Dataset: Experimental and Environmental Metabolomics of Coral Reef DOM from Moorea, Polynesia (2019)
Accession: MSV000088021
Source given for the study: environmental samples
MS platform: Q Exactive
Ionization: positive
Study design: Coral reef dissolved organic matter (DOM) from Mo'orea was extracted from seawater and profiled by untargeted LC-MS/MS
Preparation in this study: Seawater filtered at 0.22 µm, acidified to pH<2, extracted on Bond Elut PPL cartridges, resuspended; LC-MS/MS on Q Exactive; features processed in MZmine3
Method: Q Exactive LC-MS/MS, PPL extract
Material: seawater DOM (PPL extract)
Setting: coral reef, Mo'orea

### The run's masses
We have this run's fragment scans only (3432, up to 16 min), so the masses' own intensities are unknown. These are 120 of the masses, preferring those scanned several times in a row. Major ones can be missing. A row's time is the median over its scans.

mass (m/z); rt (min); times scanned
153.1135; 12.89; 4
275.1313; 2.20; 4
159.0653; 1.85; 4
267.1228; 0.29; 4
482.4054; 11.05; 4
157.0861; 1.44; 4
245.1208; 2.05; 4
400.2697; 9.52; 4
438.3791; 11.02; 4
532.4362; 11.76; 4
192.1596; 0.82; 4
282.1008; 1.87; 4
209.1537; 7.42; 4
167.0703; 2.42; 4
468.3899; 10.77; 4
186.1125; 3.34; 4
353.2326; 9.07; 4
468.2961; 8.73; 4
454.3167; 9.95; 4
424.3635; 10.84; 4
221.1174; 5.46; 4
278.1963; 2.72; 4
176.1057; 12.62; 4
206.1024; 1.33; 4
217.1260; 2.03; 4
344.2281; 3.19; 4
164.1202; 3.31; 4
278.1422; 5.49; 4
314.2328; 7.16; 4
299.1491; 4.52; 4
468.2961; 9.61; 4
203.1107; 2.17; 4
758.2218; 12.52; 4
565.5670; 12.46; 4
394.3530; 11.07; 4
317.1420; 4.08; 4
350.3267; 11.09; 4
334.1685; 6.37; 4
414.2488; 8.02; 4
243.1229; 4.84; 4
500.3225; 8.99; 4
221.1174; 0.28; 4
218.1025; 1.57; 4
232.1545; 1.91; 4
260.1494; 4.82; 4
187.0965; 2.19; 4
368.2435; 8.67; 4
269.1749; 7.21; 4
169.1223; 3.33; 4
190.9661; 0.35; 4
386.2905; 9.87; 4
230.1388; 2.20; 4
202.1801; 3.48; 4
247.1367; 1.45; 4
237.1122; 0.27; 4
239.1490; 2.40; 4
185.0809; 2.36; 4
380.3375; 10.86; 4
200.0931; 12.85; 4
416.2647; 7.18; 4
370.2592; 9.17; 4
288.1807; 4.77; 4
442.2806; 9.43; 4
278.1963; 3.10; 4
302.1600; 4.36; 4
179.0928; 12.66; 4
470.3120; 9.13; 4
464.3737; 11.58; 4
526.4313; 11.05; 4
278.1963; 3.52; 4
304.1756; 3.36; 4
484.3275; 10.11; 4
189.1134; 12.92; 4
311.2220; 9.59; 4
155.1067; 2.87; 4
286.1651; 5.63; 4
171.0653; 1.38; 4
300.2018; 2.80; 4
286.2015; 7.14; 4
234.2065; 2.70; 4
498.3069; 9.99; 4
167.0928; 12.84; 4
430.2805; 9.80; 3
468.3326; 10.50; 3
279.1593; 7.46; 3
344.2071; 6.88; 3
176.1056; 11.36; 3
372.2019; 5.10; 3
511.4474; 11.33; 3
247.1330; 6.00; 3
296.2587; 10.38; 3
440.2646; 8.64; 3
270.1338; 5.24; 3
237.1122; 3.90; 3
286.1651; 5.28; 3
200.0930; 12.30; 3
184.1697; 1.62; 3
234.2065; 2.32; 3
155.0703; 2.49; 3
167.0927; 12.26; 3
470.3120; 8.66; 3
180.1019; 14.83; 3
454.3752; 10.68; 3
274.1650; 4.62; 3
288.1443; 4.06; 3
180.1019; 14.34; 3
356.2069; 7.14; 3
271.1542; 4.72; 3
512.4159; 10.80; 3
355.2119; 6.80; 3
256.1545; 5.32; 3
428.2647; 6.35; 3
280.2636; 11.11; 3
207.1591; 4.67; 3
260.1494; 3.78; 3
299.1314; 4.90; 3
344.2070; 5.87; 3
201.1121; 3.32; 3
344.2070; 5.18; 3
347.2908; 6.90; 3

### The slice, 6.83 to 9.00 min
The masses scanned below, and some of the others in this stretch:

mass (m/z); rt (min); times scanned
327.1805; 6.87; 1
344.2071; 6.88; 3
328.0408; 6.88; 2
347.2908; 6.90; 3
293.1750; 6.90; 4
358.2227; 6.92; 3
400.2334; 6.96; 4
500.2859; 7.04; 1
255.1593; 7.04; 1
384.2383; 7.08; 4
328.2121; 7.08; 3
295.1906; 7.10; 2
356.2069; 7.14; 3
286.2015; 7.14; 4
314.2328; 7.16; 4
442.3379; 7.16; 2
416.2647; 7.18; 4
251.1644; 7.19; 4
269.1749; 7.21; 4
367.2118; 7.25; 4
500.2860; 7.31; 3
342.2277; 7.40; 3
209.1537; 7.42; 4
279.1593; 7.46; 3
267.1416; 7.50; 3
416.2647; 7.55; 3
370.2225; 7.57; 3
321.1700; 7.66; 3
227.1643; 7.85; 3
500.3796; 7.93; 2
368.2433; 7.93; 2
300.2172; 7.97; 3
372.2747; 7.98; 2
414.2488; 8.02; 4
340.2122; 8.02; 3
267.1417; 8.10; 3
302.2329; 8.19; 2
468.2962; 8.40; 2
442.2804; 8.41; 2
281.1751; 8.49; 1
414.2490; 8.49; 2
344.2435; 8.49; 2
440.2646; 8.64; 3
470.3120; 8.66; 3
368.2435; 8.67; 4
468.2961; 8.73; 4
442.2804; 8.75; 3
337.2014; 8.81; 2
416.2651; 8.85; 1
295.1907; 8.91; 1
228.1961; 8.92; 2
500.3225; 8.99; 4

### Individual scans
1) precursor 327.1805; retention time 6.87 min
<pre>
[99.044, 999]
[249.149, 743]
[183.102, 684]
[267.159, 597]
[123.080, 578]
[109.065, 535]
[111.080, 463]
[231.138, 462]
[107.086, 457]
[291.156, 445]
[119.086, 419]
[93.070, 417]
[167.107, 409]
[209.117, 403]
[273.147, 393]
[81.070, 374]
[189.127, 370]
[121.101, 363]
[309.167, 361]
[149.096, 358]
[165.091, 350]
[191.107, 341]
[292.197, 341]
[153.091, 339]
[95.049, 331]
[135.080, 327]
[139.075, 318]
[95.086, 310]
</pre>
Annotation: Ion formula C17H27O6+; adduct and structure open.
Fragment ions: 81.070 C6H9+ | 93.070 C7H9+ | 95.049 C6H7O+ | 95.086 C7H11+ | 99.044 C5H7O2+ | 107.086 C8H11+ | 109.065 C7H9O+ | 111.080 C7H11O+ | 119.086 C9H11+ | 183.102 C10H15O3+ | 189.127 C13H17O+ | 191.107 C12H15O2+ | 209.117 C12H17O3+ | 231.138 C15H19O2+ | 249.149 C15H21O3+ (loss of C2H6O3) | 267.159 C15H23O4+ (loss of C2H4O2)

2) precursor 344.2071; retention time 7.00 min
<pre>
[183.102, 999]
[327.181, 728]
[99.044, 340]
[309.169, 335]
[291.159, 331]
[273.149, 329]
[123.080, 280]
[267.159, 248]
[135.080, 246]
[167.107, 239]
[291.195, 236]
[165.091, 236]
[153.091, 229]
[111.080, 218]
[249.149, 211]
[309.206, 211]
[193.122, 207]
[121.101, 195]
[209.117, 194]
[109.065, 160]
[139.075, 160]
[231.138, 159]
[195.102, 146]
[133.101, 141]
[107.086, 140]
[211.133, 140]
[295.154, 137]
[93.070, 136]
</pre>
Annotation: C17H30NO6+; most likely C17H26O6 as [M+NH4]+. No structure assigned.
Fragment ions: 93.070 C7H9+ | 99.044 C5H7O2+ | 107.086 C8H11+ | 109.065 C7H9O+ | 111.080 C7H11O+ | 183.102 C10H15O3+ | 193.122 C12H17O2+ | 195.102 C11H15O3+ | 209.117 C12H17O3+ | 211.133 C12H19O3+ | 231.138 C15H19O2+ | 249.149 C15H21O3+ | 267.159 C15H23O4+ (loss of C2H7NO2) | 273.149 C17H21O3+ | 291.159 C17H23O4+ (loss of 2 H2O + NH3) | 295.154 C16H23O5+ | 309.169 C17H25O5+ (loss of H2O + NH3) | 327.181 C17H27O6+ (loss of NH3)

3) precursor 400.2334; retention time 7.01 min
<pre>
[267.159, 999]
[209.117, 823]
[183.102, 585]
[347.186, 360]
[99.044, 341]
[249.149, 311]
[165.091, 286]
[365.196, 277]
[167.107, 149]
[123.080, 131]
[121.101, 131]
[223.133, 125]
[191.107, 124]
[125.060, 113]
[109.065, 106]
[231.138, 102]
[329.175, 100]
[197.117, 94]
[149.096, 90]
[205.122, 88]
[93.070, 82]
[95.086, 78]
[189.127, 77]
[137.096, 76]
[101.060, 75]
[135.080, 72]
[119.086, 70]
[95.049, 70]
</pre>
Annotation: C20H34NO7+; most likely C20H30O7 as [M+NH4]+. No structure assigned.
Fragment ions: 93.070 C7H9+ | 95.049 C6H7O+ | 95.086 C7H11+ | 99.044 C5H7O2+ | 101.060 C5H9O2+ | 109.065 C7H9O+ | 119.086 C9H11+ | 183.102 C10H15O3+ | 189.127 C13H17O+ | 191.107 C12H15O2+ | 197.117 C11H17O3+ | 205.122 C13H17O2+ | 209.117 C12H17O3+ | 223.133 C13H19O3+ | 249.149 C15H21O3+ | 267.159 C15H23O4+ | 329.175 C20H25O4+ | 347.186 C20H27O5+ (loss of 2 H2O + NH3) | 365.196 C20H29O6+ (loss of H2O + NH3)

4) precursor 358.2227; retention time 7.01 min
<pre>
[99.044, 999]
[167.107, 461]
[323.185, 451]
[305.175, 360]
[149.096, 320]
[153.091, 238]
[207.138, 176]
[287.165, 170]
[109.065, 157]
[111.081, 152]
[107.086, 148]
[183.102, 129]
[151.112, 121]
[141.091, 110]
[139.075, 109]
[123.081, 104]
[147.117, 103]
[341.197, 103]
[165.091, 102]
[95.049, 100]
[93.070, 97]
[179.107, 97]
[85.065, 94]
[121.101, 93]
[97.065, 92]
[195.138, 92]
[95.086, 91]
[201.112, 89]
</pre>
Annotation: C18H32NO6+; most likely C18H28O6 as [M+NH4]+. No structure assigned.
Fragment ions: 85.065 C5H9O+ | 93.070 C7H9+ | 95.049 C6H7O+ | 95.086 C7H11+ | 97.065 C6H9O+ | 99.044 C5H7O2+ | 107.086 C8H11+ | 109.065 C7H9O+ | 111.081 C7H11O+ | 141.091 C8H13O2+ | 147.117 C11H15+ | 151.112 C10H15O+ | 179.107 C11H15O2+ | 183.102 C10H15O3+ | 195.138 C12H19O2+ | 201.112 C10H17O4+ | 207.138 C13H19O2+ | 287.165 C18H23O3+ | 305.175 C18H25O4+ (loss of 2 H2O + NH3) | 323.185 C18H27O5+ (loss of H2O + NH3) | 341.197 C18H29O6+ (loss of NH3)

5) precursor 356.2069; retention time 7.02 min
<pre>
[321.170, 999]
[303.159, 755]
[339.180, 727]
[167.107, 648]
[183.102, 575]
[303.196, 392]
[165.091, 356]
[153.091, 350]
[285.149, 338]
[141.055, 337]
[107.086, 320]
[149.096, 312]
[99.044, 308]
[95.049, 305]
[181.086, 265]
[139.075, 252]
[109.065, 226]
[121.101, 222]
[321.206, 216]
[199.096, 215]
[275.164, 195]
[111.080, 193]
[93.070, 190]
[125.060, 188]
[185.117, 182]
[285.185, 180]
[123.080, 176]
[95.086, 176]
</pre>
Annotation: C18H30NO6+; most likely C18H26O6 as [M+NH4]+. No structure assigned.
Fragment ions: 93.070 C7H9+ | 95.049 C6H7O+ | 95.086 C7H11+ | 99.044 C5H7O2+ | 107.086 C8H11+ | 109.065 C7H9O+ | 111.080 C7H11O+ | 141.055 C7H9O3+ | 181.086 C10H13O3+ | 183.102 C10H15O3+ | 185.117 C10H17O3+ | 199.096 C10H15O4+ | 275.164 C17H23O3+ | 285.149 C18H21O3+ | 303.159 C18H23O4+ (loss of 2 H2O + NH3) | 321.170 C18H25O5+ (loss of H2O + NH3) | 339.180 C18H27O6+ (loss of NH3)

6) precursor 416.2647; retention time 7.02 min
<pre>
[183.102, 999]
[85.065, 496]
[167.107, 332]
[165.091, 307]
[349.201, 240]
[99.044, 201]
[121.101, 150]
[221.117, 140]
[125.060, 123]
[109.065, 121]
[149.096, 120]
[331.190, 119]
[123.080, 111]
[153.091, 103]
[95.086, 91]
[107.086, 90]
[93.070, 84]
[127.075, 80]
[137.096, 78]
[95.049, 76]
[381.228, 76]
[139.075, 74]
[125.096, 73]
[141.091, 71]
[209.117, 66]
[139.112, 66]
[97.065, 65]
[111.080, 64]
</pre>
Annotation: Ion formula C21H38NO7+; adduct and structure open.
Fragment ions: 85.065 C5H9O+ | 93.070 C7H9+ | 95.049 C6H7O+ | 95.086 C7H11+ | 97.065 C6H9O+ | 99.044 C5H7O2+ | 107.086 C8H11+ | 109.065 C7H9O+ | 111.080 C7H11O+ | 139.112 C9H15O+ | 141.091 C8H13O2+ | 183.102 C10H15O3+ | 209.117 C12H17O3+ | 221.117 C13H17O3+ | 331.190 C20H27O4+ | 349.201 C20H29O5+ | 381.228 C21H33O6+ (loss of H2O + NH3)

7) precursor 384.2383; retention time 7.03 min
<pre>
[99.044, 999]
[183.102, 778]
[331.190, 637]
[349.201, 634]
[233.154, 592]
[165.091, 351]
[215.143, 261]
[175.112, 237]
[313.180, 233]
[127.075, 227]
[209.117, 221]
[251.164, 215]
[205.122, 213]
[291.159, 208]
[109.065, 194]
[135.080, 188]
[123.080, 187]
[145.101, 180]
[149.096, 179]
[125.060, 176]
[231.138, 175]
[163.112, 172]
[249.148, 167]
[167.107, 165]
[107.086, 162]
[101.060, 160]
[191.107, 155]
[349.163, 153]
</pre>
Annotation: C20H34NO6+; most likely C20H30O6 as [M+NH4]+. No structure assigned.
Fragment ions: 99.044 C5H7O2+ | 101.060 C5H9O2+ | 107.086 C8H11+ | 109.065 C7H9O+ | 163.112 C11H15O+ | 175.112 C12H15O+ | 183.102 C10H15O3+ | 191.107 C12H15O2+ | 205.122 C13H17O2+ | 209.117 C12H17O3+ | 233.154 C15H21O2+ | 249.148 C15H21O3+ | 251.164 C15H23O3+ | 291.159 C17H23O4+ | 313.180 C20H25O3+ | 331.190 C20H27O4+ (loss of 2 H2O + NH3) | 349.201 C20H29O5+ (loss of H2O + NH3)

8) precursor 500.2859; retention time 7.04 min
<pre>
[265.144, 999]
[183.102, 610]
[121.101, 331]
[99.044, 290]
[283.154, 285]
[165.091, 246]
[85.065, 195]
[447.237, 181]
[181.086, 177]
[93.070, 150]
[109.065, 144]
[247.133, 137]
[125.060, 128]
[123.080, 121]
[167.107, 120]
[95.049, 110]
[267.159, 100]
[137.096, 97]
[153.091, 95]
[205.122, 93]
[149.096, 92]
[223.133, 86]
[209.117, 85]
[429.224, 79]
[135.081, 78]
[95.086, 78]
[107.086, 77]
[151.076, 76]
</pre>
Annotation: C25H42NO9+; most likely C25H38O9 as [M+NH4]+. No structure assigned.
Fragment ions: 85.065 C5H9O+ | 93.070 C7H9+ | 95.049 C6H7O+ | 95.086 C7H11+ | 99.044 C5H7O2+ | 107.086 C8H11+ | 109.065 C7H9O+ | 151.076 C9H11O2+ | 181.086 C10H13O3+ | 183.102 C10H15O3+ | 205.122 C13H17O2+ | 209.117 C12H17O3+ | 223.133 C13H19O3+ | 247.133 C15H19O3+ | 265.144 C15H21O4+ | 267.159 C15H23O4+ | 283.154 C15H23O5+ | 447.237 C25H35O7+ (loss of 2 H2O + NH3)

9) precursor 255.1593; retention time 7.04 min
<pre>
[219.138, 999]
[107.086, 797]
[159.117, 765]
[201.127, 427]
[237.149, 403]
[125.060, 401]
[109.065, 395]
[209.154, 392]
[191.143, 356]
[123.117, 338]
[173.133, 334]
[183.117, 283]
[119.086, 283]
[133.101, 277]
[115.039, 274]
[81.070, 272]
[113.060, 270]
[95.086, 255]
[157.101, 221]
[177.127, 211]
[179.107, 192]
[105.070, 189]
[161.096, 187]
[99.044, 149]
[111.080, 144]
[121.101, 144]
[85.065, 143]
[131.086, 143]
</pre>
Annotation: C14H23O4+; most likely C14H22O4 as [M+H]+. No structure assigned.
Fragment ions: 81.070 C6H9+ | 85.065 C5H9O+ | 95.086 C7H11+ | 99.044 C5H7O2+ | 105.070 C8H9+ | 107.086 C8H11+ | 109.065 C7H9O+ | 111.080 C7H11O+ | 113.060 C6H9O2+ | 115.039 C5H7O3+ | 119.086 C9H11+ | 123.117 C9H15+ | 131.086 C10H11+ | 157.101 C12H13+ | 159.117 C12H15+ | 161.096 C11H13O+ | 173.133 C13H17+ | 177.127 C12H17O+ (loss of C2H6O3) | 179.107 C11H15O2+ (loss of C3H8O2) | 183.117 C14H15+ | 191.143 C13H19O+ (loss of CH2O2 + H2O) | 201.127 C14H17O+ (loss of 3 H2O) | 209.154 C13H21O2+ (loss of CH2O2) | 219.138 C14H19O2+ (loss of 2 H2O) | 237.149 C14H21O3+ (loss of H2O)

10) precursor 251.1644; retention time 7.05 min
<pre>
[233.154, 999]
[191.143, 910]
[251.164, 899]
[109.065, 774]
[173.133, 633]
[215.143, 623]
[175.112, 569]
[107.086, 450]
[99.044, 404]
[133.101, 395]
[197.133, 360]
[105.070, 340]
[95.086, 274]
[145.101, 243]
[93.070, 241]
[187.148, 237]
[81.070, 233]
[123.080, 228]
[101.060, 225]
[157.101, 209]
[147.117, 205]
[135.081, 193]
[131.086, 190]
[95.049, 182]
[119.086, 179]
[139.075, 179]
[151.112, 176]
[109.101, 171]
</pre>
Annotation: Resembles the [M+H-2H2O]+ spectrum of Dihydroartemisinin (CC1CCC2C(C)C(O)OC3OC4(C)CCC1C32OO4, m/z 249.1485); the precursor differs by +H2. (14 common, 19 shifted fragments) Ion formula C15H23O3+. Treat the relationship as a lead only.
Fragment ions: 81.070 C6H9+ | 93.070 C7H9+ | 95.049 C6H7O+ | 95.086 C7H11+ | 105.070 C8H9+ | 107.086 C8H11+ | 109.065 C7H9O+ | 109.101 C8H13+ | 119.086 C9H11+ | 131.086 C10H11+ | 147.117 C11H15+ | 151.112 C10H15O+ | 157.101 C12H13+ | 173.133 C13H17+ (loss of C2H6O3) | 175.112 C12H15O+ (loss of C3H8O2) | 187.148 C14H19+ (loss of CH2O2 + H2O) | 191.143 C13H19O+ (loss of C2H4O2) | 215.143 C15H19O+ (loss of 2 H2O) | 233.154 C15H21O2+ (loss of H2O) | 251.164 precursor

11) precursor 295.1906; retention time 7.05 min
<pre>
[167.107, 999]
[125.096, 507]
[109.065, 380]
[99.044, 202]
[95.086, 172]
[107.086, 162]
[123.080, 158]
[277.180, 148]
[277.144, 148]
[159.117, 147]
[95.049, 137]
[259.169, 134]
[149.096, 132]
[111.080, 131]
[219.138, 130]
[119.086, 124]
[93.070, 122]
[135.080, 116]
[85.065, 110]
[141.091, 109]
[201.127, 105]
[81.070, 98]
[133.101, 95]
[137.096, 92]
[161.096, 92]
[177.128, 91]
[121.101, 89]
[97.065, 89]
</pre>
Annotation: C17H27O4+; most likely C17H26O4 as [M+H]+. No structure assigned.
Fragment ions: 81.070 C6H9+ | 85.065 C5H9O+ | 93.070 C7H9+ | 95.049 C6H7O+ | 95.086 C7H11+ | 97.065 C6H9O+ | 99.044 C5H7O2+ | 107.086 C8H11+ | 109.065 C7H9O+ | 111.080 C7H11O+ | 119.086 C9H11+ | 141.091 C8H13O2+ | 159.117 C12H15+ | 161.096 C11H13O+ | 177.128 C12H17O+ | 201.127 C14H17O+ | 219.138 C14H19O2+ (loss of C3H8O2) | 259.169 C17H23O2+ (loss of 2 H2O) | 277.180 C17H25O3+ (loss of H2O)

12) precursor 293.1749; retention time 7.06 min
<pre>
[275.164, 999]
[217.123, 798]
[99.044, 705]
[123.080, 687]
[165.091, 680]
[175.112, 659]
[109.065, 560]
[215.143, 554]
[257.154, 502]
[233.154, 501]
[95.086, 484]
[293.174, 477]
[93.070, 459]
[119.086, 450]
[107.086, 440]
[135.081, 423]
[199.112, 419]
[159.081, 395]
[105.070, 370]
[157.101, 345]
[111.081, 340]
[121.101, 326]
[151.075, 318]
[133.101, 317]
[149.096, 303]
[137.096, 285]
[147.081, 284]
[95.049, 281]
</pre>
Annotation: Ion formula C17H25O4+; adduct and structure open.
Fragment ions: 93.070 C7H9+ | 95.049 C6H7O+ | 95.086 C7H11+ | 99.044 C5H7O2+ | 105.070 C8H9+ | 107.086 C8H11+ | 109.065 C7H9O+ | 111.081 C7H11O+ | 119.086 C9H11+ | 147.081 C10H11O+ | 151.075 C9H11O2+ | 157.101 C12H13+ | 159.081 C11H11O+ | 175.112 C12H15O+ | 199.112 C14H15O+ | 215.143 C15H19O+ (loss of C2H6O3) | 217.123 C14H17O2+ (loss of C3H8O2) | 233.154 C15H21O2+ (loss of C2H4O2) | 257.154 C17H21O2+ (loss of 2 H2O) | 275.164 C17H23O3+ (loss of H2O) | 293.174 precursor

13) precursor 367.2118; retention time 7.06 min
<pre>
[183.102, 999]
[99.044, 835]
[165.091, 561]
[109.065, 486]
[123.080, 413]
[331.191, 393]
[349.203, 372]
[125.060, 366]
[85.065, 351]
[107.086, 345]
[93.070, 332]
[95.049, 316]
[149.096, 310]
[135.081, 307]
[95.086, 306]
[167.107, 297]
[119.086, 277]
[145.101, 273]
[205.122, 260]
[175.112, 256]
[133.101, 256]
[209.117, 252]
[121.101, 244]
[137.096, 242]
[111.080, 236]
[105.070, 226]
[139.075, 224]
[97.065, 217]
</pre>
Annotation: Ion formula C20H31O6+; adduct and structure open.
Fragment ions: 85.065 C5H9O+ | 93.070 C7H9+ | 95.049 C6H7O+ | 95.086 C7H11+ | 97.065 C6H9O+ | 99.044 C5H7O2+ | 105.070 C8H9+ | 107.086 C8H11+ | 109.065 C7H9O+ | 111.080 C7H11O+ | 119.086 C9H11+ | 175.112 C12H15O+ | 183.102 C10H15O3+ | 205.122 C13H17O2+ | 209.117 C12H17O3+ | 331.191 C20H27O4+ (loss of 2 H2O)

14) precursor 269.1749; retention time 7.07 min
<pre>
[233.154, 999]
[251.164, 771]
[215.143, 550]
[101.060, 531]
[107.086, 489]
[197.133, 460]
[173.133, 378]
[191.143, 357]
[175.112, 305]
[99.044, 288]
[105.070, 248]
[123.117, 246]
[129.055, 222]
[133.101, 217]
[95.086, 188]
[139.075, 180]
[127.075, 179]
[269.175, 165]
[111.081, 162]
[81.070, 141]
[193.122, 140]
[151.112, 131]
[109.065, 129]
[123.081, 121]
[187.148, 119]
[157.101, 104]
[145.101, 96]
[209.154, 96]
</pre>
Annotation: Ion formula C15H25O4+; adduct and structure open.
Fragment ions: 81.070 C6H9+ | 95.086 C7H11+ | 99.044 C5H7O2+ | 101.060 C5H9O2+ | 105.070 C8H9+ | 107.086 C8H11+ | 109.065 C7H9O+ | 111.081 C7H11O+ | 123.117 C9H15+ | 129.055 C6H9O3+ | 151.112 C10H15O+ | 157.101 C12H13+ | 173.133 C13H17+ | 175.112 C12H15O+ | 187.148 C14H19+ | 191.143 C13H19O+ (loss of C2H6O3) | 193.122 C12H17O2+ (loss of C3H8O2) | 197.133 C15H17+ | 209.154 C13H21O2+ (loss of C2H4O2) | 215.143 C15H19O+ (loss of 3 H2O) | 233.154 C15H21O2+ (loss of 2 H2O) | 251.164 C15H23O3+ (loss of H2O) | 269.175 precursor

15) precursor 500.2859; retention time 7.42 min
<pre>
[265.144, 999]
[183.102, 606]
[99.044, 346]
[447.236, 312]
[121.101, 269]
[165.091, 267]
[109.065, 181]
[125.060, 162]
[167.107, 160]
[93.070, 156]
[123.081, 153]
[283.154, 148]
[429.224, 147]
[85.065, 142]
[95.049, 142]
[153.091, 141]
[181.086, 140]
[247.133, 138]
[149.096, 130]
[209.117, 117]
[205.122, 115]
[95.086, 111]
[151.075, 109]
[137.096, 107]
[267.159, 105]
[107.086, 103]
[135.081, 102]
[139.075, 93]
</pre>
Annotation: C25H42NO9+; most likely C25H38O9 as [M+NH4]+. No structure assigned.
Fragment ions: 85.065 C5H9O+ | 93.070 C7H9+ | 95.049 C6H7O+ | 95.086 C7H11+ | 99.044 C5H7O2+ | 107.086 C8H11+ | 109.065 C7H9O+ | 151.075 C9H11O2+ | 181.086 C10H13O3+ | 183.102 C10H15O3+ | 205.122 C13H17O2+ | 209.117 C12H17O3+ | 247.133 C15H19O3+ | 265.144 C15H21O4+ | 267.159 C15H23O4+ | 283.154 C15H23O5+

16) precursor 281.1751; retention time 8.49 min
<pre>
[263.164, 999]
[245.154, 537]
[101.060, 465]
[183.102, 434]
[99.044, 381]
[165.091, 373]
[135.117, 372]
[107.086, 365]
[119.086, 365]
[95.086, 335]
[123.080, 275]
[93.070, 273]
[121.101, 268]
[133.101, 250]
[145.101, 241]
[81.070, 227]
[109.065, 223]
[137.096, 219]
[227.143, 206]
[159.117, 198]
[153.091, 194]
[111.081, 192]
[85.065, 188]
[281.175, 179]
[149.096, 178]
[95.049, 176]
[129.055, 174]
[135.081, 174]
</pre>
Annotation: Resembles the [M+H]+ spectrum of 7-methylidene-10-oxo-4-propan-2-ylundec-5-enoic acid (C=C(C=CC(CCC(=O)O)C(C)C)CCC(C)=O, m/z 253.1798); the precursor differs by +CO. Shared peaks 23, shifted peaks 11. So [M+H]+ of C16H24O4. The scaffold is a hypothesis.
Fragment ions: 81.070 C6H9+ | 85.065 C5H9O+ | 93.070 C7H9+ | 95.086 C7H11+ | 99.044 C5H7O2+ | 101.060 C5H9O2+ | 107.086 C8H11+ | 109.065 C7H9O+ | 111.081 C7H11O+ | 119.086 C9H11+ | 129.055 C6H9O3+ | 135.117 C10H15+ | 159.117 C12H15+ | 227.143 C16H19O+ (loss of 3 H2O) | 245.154 C16H21O2+ (loss of 2 H2O) | 263.164 C16H23O3+ (loss of H2O) | 281.175 precursor

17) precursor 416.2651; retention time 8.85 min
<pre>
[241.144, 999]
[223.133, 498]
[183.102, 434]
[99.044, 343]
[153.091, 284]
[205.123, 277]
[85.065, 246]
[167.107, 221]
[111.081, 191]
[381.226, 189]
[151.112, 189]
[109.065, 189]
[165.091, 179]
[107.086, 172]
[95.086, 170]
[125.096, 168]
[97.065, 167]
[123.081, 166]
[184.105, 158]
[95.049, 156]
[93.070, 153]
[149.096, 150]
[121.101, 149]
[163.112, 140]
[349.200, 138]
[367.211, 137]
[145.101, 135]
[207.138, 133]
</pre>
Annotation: C21H38NO7+; most likely C21H34O7 as [M+NH4]+. No structure assigned.
Fragment ions: 85.065 C5H9O+ | 93.070 C7H9+ | 95.049 C6H7O+ | 95.086 C7H11+ | 97.065 C6H9O+ | 99.044 C5H7O2+ | 107.086 C8H11+ | 109.065 C7H9O+ | 111.081 C7H11O+ | 151.112 C10H15O+ | 163.112 C11H15O+ | 183.102 C10H15O3+ | 205.123 C13H17O2+ | 207.138 C13H19O2+ | 223.133 C13H19O3+ | 241.144 C13H21O4+ | 367.211 C20H31O6+

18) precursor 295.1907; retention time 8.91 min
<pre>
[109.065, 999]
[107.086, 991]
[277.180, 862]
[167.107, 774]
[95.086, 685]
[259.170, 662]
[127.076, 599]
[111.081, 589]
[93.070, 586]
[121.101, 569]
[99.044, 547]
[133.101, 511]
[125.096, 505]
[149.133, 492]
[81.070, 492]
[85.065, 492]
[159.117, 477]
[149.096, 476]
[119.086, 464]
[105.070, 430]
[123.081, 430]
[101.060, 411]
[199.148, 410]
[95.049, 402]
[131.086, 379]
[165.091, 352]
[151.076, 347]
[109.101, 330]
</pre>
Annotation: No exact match. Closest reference: 7-methylidene-10-oxo-4-propan-2-ylundec-5-enoic acid, C=C(C=CC(CCC(=O)O)C(C)C)CCC(C)=O ([M+H]+ 253.1798), shifted by +42.0106 (+C2H2O). (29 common, 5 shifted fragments) So [M+H]+ of C17H26O4. The formula is firmer than the structure.
Fragment ions: 81.070 C6H9+ | 85.065 C5H9O+ | 93.070 C7H9+ | 95.086 C7H11+ | 99.044 C5H7O2+ | 101.060 C5H9O2+ | 105.070 C8H9+ | 107.086 C8H11+ | 109.065 C7H9O+ | 109.101 C8H13+ | 111.081 C7H11O+ | 119.086 C9H11+ | 149.133 C11H17+ | 151.076 C9H11O2+ | 159.117 C12H15+ | 199.148 C15H19+ | 259.170 C17H23O2+ (loss of 2 H2O) | 277.180 C17H25O3+ (loss of H2O)

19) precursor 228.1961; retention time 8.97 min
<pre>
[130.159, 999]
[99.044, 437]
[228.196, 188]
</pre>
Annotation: C13H26NO2+; most likely C13H25NO2 as [M+H]+. No structure assigned.
Fragment ions: 99.044 C5H7O2+ | 130.159 C8H20N+ (loss of C5H6O2) | 228.196 precursor
Chance of each structure for C13H25NO2 [M+H]+: N-octyl-4-oxopentanamide, CCCCCCCCNC(=O)CCC(C)=O (0.35) | not listed (0.65)

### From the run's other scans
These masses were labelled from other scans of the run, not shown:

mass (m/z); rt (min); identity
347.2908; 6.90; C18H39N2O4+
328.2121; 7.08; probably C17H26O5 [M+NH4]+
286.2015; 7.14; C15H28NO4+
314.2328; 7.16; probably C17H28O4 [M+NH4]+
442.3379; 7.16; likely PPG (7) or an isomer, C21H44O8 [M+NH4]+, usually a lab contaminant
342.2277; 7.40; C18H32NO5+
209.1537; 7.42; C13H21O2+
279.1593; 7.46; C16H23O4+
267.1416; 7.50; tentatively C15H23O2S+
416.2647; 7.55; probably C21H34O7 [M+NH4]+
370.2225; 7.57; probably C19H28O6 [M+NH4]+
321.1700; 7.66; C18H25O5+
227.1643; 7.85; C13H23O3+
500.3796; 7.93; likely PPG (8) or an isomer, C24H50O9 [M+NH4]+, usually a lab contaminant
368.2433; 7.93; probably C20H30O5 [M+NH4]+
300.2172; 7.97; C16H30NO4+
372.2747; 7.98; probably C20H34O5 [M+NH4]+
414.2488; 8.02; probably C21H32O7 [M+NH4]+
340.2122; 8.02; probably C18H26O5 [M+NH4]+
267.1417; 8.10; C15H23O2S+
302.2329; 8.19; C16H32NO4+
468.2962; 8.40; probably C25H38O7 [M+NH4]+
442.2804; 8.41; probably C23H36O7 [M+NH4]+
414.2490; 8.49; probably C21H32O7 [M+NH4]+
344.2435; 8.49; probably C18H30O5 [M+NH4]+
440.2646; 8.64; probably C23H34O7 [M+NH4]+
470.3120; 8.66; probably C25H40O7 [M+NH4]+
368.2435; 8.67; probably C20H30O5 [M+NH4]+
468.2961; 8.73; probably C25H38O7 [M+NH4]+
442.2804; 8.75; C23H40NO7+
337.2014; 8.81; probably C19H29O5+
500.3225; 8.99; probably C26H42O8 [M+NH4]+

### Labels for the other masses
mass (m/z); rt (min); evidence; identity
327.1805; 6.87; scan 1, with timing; probably [M+H]+ of the molecule that gives 344.2071 (C17H26O6)
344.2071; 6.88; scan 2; probably C17H26O6 [M+NH4]+
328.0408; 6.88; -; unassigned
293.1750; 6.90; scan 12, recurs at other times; C17H25O4+ (perhaps background, or a peak's tail)
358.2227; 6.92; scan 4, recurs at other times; probably C18H28O6 [M+NH4]+ (perhaps background, or a peak's tail)
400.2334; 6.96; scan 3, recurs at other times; probably C20H30O7 [M+NH4]+ (perhaps background, or a peak's tail)
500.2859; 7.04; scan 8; probably C25H38O9 [M+NH4]+
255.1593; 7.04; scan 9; probably C14H22O4 [M+H]+
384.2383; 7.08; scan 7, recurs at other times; probably C20H30O6 [M+NH4]+ (perhaps background, or a peak's tail)
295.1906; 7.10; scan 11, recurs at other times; probably C17H26O4 [M+H]+ (perhaps background, or a peak's tail)
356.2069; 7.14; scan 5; probably C18H26O6 [M+NH4]+
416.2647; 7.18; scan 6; C21H38NO7+
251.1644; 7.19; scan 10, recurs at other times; C15H23O3+ (perhaps background, or a peak's tail)
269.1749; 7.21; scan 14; C15H25O4+
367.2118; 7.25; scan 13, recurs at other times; C20H31O6+ (perhaps background, or a peak's tail)
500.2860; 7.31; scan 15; probably C25H38O9 [M+NH4]+
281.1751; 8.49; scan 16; probably C16H24O4 [M+H]+
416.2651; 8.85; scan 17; probably C21H34O7 [M+NH4]+
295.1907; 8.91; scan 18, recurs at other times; probably C17H26O4 [M+H]+ (perhaps background, or a peak's tail)
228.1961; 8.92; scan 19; probably C13H25NO2 [M+H]+

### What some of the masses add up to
- At 6.88 min, 2 masses probably come from one molecule, C17H26O6: 344.2071 [M+NH4]+ and 327.1805 [M+H]+.